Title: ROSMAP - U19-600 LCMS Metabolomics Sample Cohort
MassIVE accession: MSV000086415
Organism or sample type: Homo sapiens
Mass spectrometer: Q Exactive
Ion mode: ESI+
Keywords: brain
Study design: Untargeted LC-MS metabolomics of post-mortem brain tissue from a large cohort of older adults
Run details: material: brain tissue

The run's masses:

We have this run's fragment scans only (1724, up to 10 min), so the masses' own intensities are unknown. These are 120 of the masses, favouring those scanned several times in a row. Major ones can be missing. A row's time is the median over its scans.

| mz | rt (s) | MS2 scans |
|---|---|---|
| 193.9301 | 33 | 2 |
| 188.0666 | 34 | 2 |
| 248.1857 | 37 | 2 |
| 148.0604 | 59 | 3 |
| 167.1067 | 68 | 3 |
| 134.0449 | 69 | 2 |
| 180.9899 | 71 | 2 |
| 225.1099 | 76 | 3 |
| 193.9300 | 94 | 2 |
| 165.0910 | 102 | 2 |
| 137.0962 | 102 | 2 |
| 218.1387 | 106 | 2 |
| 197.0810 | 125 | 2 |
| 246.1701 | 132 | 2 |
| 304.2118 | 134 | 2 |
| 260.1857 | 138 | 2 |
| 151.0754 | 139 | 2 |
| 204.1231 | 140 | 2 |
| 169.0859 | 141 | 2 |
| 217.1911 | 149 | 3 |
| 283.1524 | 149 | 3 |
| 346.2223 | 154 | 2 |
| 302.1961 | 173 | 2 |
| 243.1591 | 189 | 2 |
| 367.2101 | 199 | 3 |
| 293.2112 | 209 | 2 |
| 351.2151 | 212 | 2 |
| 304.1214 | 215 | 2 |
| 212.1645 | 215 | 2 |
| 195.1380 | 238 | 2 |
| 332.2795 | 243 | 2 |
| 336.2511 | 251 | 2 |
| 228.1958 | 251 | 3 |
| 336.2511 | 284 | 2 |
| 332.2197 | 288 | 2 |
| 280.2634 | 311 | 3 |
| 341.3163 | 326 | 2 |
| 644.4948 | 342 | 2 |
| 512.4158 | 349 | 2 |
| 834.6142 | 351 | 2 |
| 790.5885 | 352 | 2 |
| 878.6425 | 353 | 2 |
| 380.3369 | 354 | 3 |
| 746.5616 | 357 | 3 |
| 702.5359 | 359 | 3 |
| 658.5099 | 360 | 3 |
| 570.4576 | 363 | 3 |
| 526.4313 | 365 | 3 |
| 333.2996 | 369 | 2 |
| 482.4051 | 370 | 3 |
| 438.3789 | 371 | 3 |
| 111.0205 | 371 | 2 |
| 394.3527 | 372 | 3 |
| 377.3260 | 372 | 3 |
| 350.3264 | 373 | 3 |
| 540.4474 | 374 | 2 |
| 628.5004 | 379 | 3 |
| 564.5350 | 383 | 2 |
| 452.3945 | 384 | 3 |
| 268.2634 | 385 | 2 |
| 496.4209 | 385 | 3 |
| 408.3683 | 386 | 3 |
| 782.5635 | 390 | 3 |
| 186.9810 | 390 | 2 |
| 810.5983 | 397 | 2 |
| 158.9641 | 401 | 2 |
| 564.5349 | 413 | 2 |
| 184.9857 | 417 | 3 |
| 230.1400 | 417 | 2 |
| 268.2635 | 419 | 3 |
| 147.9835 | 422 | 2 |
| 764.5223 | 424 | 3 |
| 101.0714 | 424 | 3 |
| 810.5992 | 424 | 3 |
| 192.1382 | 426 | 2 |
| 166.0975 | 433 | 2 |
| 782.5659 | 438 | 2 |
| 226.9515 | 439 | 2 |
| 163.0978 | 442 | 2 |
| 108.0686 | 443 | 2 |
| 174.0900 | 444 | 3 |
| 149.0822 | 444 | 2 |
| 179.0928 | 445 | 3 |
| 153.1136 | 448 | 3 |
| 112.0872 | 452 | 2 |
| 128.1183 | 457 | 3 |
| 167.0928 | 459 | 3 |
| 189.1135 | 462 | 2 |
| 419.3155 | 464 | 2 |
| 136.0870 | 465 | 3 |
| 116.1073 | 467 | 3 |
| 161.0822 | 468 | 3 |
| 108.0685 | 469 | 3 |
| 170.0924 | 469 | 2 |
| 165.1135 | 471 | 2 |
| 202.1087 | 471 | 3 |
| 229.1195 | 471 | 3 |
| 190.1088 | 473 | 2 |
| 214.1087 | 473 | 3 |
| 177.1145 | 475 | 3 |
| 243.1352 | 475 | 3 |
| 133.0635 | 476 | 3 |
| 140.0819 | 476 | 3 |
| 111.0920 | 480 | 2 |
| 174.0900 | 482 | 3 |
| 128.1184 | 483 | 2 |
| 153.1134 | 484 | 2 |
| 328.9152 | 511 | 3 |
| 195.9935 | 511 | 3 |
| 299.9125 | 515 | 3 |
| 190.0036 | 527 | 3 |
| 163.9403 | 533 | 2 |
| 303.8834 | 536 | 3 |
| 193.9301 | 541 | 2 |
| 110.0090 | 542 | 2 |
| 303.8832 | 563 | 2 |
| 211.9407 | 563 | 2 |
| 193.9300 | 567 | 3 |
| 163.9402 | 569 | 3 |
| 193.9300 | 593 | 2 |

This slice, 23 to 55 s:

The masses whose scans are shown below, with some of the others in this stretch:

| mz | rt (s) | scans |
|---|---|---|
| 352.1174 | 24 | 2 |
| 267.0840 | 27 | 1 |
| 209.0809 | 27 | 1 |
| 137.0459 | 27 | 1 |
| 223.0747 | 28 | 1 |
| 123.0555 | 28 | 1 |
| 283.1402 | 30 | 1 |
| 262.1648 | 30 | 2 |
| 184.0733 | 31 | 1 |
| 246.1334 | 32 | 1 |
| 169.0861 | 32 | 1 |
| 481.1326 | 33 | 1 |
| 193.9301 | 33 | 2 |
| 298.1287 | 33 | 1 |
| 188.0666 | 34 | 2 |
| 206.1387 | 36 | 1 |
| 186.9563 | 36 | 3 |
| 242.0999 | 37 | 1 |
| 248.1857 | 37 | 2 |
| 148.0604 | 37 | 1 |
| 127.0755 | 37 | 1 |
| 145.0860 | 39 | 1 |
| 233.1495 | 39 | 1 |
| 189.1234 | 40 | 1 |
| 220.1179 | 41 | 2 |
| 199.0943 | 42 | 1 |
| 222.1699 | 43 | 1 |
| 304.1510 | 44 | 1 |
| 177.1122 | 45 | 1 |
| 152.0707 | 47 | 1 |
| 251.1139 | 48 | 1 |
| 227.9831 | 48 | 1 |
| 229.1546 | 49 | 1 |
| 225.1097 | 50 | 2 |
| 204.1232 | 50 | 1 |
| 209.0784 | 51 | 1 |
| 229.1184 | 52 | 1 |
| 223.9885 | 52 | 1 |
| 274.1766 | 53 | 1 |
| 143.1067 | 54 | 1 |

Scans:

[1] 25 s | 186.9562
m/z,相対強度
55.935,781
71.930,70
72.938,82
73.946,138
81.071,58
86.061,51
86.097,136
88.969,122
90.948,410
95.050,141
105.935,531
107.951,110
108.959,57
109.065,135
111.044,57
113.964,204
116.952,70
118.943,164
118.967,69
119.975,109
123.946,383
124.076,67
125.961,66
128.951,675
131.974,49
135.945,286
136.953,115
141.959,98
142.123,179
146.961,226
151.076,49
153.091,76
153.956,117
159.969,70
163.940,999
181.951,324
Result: Likely inorganic or metal-containing ion. Confidence 0.80.

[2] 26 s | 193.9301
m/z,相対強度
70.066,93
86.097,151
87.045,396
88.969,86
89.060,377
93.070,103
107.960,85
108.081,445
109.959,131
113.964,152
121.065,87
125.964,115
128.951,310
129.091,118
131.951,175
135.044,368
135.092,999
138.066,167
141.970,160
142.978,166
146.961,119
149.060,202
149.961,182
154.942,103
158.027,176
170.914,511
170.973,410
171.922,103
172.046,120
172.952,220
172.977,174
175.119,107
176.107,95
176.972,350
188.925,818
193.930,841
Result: Likely iron adduct ion: FeC3H5NO3Cl+. This scan alone may not settle the call. Confidence 0.90.

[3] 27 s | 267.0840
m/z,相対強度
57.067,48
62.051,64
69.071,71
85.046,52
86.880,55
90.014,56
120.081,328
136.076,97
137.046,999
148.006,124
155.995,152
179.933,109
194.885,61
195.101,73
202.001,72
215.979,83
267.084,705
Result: Fragments with one fitting formula: 137.046 C5H5N4O+, 136.076 C8H10NO+, 120.081 C8H10N+, 69.071 C5H9+. Often a marker: 120.081 (phenylalanine immonium); isomers are possible. Candidate ion formulas, none certain: C9H11N6O4+, score 0.16. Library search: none.

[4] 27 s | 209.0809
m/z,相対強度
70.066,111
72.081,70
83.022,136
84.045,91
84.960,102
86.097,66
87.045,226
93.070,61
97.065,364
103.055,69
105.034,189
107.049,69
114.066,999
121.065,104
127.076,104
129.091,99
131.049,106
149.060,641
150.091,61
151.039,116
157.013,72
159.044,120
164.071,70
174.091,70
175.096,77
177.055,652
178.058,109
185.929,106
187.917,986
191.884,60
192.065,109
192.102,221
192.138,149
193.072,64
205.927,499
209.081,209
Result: Losses from the precursor: CH4O to 177.055, C2H4O2 to 149.060. Fragments with one fitting formula: 151.039 C8H7O3+, 131.049 C9H7O+, 114.066 C4H8N3O+, 97.065 C6H9O+, 87.045 C4H7O2+. No confident formula. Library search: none.

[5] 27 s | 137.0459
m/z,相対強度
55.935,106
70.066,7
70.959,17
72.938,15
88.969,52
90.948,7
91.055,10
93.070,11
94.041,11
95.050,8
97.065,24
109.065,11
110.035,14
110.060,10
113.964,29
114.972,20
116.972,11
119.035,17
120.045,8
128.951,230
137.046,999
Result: Tentative composition C5H5N4O+. This scan alone may not settle the call.

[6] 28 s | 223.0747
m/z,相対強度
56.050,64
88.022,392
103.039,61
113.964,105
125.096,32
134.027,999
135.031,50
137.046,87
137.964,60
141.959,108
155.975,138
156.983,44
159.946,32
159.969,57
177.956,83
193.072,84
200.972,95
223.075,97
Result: Assigned product ions: 134.027 C4H8NO2S+, 113.964 C3NO2S+, 88.022 C3H6NS+. [M+H]+ of C7H14N2O4S, probably Cystathionine, NC(CCSCC(N)C(=O)O)C(=O)O. Confidence 0.76. Class: Carboxylic acids and derivatives.
Possible structures for C7H14N2O4S [M+H]+ (probability):
  76% Cystathionine, NC(CCSCC(N)C(=O)O)C(=O)O
  24% something else

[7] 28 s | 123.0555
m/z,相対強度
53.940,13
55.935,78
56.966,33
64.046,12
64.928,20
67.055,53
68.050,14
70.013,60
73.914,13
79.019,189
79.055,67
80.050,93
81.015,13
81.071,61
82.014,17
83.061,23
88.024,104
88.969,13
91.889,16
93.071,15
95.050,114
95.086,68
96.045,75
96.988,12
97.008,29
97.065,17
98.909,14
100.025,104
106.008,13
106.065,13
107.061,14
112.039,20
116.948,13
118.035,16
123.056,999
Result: Losses from the precursor: HCN to 96.045, HNCO to 80.050. Fragments: 96.045 C5H6NO+, 80.050 C5H6N+, 79.019 C5H3O+, 67.055 C5H7+. [M+H]+ of C6H6N2O, probably Nicotinamide, NC(=O)c1cccnc1.

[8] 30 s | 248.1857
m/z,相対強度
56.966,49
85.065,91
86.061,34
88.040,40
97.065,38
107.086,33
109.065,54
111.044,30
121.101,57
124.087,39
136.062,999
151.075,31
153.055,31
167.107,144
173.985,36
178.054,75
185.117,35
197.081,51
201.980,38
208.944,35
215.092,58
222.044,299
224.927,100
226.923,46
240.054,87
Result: Tentative composition C12H26NO4+. This scan alone may not settle the call.

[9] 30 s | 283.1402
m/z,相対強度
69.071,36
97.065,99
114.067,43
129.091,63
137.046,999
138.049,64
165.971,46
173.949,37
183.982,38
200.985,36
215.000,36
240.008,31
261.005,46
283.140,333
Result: Tentative composition C12H19N4O4+. This scan alone may not settle the call. Confidence 0.79.

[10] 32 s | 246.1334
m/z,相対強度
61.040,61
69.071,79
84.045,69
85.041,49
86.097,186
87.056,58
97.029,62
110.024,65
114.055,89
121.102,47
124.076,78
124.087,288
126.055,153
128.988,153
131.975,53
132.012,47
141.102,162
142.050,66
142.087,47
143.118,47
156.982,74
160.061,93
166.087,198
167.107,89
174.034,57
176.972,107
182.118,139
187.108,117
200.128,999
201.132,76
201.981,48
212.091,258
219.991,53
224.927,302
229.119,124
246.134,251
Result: Losses from the precursor: CH2O2 to 200.128, CH2O2 + H2O to 182.118. Fragment formulas: 212.091 C10H14NO4+, 200.128 C10H18NO3+, 166.087 C9H12NO2+. Tentative composition C11H20NO5+. Confidence 0.59. Class: Carboxylic acids and derivatives.

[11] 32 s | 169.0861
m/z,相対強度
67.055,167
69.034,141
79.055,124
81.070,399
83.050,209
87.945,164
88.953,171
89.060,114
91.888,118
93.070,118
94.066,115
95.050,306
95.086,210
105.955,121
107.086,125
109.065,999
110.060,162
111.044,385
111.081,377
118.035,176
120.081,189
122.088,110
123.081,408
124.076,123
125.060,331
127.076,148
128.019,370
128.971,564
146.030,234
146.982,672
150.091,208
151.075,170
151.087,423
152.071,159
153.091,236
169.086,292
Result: Losses from the precursor: H2O to 151.075, CH2O2 to 123.081, C2H4O2 to 109.065, C2H2O3 to 95.086. Fragments with one fitting formula: 123.081 C8H11O+, 111.081 C7H11O+, 111.044 C6H7O2+, 109.065 C7H9O+, 81.070 C6H9+. No confident formula. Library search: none.

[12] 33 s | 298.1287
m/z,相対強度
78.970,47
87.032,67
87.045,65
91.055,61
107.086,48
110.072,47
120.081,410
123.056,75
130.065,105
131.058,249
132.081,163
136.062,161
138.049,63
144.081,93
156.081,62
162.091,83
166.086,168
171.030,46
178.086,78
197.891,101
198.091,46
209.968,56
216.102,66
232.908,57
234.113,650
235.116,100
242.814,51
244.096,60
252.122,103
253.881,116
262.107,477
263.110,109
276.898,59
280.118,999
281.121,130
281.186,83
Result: Losses from the precursor: 2 H2O to 262.107, CH2O2 + H2O to 234.113, C5H8O4 to 166.086. Assigned product ions: 262.107 C14H16NO4+, 234.113 C13H16NO3+, 166.086 C9H12NO2+, 132.081 C9H10N+, 130.065 C9H8N+, 120.081 C8H10N+. Ion C14H20NO6+, likely [M+H]+ of C14H19NO6; structure open. Confidence 0.95. Class: Carboxylic acids and derivatives.
Possible structures for C14H19NO6 [M+H]+ (probability):
  24% O=C(O)C(Cc1ccccc1)NCC1(O)OCC(O)C1O
  19% O=C(O)C(Cc1ccccc1)NCC(=O)C(O)C(O)CO
  57% something else

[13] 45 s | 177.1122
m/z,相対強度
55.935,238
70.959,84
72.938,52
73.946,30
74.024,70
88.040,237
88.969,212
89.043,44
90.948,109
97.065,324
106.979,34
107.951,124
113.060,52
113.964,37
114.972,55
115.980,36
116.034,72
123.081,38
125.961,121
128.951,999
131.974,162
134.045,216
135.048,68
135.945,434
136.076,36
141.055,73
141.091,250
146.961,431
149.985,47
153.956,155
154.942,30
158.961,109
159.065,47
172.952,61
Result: Losses from the precursor: 2 H2O to 141.091. Fragment formulas: 141.091 C8H13O2+, 113.060 C6H9O2+, 97.065 C6H9O+. Ion C8H17O4+, likely [M+H]+ of C8H16O4; structure open. Some main peaks are unassigned, so the spectrum may be mixed.

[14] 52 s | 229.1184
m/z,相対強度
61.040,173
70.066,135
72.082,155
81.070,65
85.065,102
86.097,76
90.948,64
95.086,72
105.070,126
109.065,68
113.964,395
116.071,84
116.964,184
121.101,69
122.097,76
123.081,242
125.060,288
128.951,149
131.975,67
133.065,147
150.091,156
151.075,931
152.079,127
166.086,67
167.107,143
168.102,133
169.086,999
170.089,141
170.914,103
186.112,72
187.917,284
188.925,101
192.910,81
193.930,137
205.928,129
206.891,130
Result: Assigned product ions: 169.086 C9H13O3+, 151.075 C9H11O2+. Tentative composition C10H17N2O4+. Confidence 0.64.

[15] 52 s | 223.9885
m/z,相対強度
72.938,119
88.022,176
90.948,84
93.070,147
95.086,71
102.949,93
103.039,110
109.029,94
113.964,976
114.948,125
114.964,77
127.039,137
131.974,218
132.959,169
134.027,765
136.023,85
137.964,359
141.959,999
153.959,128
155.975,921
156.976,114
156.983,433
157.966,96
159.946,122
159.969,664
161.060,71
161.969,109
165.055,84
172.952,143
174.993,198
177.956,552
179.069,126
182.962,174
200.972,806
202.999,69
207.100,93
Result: Likely inorganic or metal-containing ion. Confidence 0.80.

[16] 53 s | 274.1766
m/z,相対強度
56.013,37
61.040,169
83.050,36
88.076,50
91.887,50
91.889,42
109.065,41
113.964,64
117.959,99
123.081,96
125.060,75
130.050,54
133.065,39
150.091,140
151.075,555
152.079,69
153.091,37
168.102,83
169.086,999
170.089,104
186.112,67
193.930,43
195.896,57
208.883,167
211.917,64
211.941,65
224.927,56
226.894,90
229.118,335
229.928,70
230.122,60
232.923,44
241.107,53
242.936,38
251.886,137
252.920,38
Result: Tentative composition C12H24N3O4+. This scan alone may not settle the call. Confidence 0.64.
Possible structures for C12H23N3O4 [M+H]+ (probability):
  25% Gly-Val-Val, CC(C)C(NC(=O)C(NC(=O)CN)C(C)C)C(=O)O
  75% something else

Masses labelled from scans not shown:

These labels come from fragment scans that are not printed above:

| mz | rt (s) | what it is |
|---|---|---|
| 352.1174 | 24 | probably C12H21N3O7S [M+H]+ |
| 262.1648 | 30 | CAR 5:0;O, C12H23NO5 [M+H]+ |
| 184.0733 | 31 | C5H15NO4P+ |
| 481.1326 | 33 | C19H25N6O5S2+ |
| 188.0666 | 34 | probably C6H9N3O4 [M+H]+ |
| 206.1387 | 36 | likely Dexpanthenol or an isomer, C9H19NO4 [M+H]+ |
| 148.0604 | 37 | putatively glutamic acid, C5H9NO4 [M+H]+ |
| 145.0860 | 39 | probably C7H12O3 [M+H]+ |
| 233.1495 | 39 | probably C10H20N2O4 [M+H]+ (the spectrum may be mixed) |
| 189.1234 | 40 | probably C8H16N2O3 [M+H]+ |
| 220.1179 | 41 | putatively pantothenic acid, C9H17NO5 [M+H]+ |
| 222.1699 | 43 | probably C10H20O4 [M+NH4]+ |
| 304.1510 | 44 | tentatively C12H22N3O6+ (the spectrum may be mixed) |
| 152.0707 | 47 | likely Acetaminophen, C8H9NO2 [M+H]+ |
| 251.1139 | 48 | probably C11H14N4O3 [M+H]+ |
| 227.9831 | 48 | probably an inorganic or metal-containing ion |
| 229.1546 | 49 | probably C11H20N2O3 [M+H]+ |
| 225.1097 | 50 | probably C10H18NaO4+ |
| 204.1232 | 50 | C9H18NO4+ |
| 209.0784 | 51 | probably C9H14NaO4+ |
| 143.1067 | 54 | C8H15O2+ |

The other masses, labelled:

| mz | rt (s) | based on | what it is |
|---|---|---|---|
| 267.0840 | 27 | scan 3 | not assigned |
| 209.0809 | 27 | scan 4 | not assigned |
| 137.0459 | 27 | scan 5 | tentatively C5H5N4O+ |
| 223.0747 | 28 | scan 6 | likely Cystathionine, C7H14N2O4S [M+H]+ |
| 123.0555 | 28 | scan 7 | likely Nicotinamide, C6H6N2O [M+H]+ |
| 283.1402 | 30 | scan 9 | tentatively C12H19N4O4+ |
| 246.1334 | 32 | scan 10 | tentatively C11H20NO5+ |
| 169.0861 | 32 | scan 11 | not assigned |
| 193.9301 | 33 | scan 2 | probably an iron adduct ion |
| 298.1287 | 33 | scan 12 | probably C14H19NO6 [M+H]+ |
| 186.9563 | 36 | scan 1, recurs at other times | probably an inorganic or metal-containing ion (perhaps background, or a peak's tail) |
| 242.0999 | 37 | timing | probably [M+Na]+ of the molecule that gives 220.1179 (putatively pantothenic acid) |
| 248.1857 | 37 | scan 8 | tentatively C12H26NO4+ |
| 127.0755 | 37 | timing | probably [M+H-H2O]+ of the molecule that gives 145.0860 (C7H12O3) |
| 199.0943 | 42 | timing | probably [M+Na]+ of the molecule that gives 177.1122 (C8H16O4) |
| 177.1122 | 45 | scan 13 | probably C8H16O4 [M+H]+ (the spectrum may be mixed) |
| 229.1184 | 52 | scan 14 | tentatively C10H17N2O4+ |
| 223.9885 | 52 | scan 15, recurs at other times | probably an inorganic or metal-containing ion (perhaps background, or a peak's tail) |
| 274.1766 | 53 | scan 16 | tentatively C12H24N3O4+ |

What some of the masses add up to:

- At 39 s, 2 masses probably come from one molecule, C7H12O3: 145.0860 [M+H]+ and 127.0755 [M+H-H2O]+.
- At 41 s, 2 masses probably come from one molecule, putatively pantothenic acid (C9H17NO5): 220.1179 [M+H]+ and 242.0999 [M+Na]+.
- At 45 s, 2 masses probably come from one molecule, C8H16O4: 177.1122 [M+H]+ and 199.0943 [M+Na]+.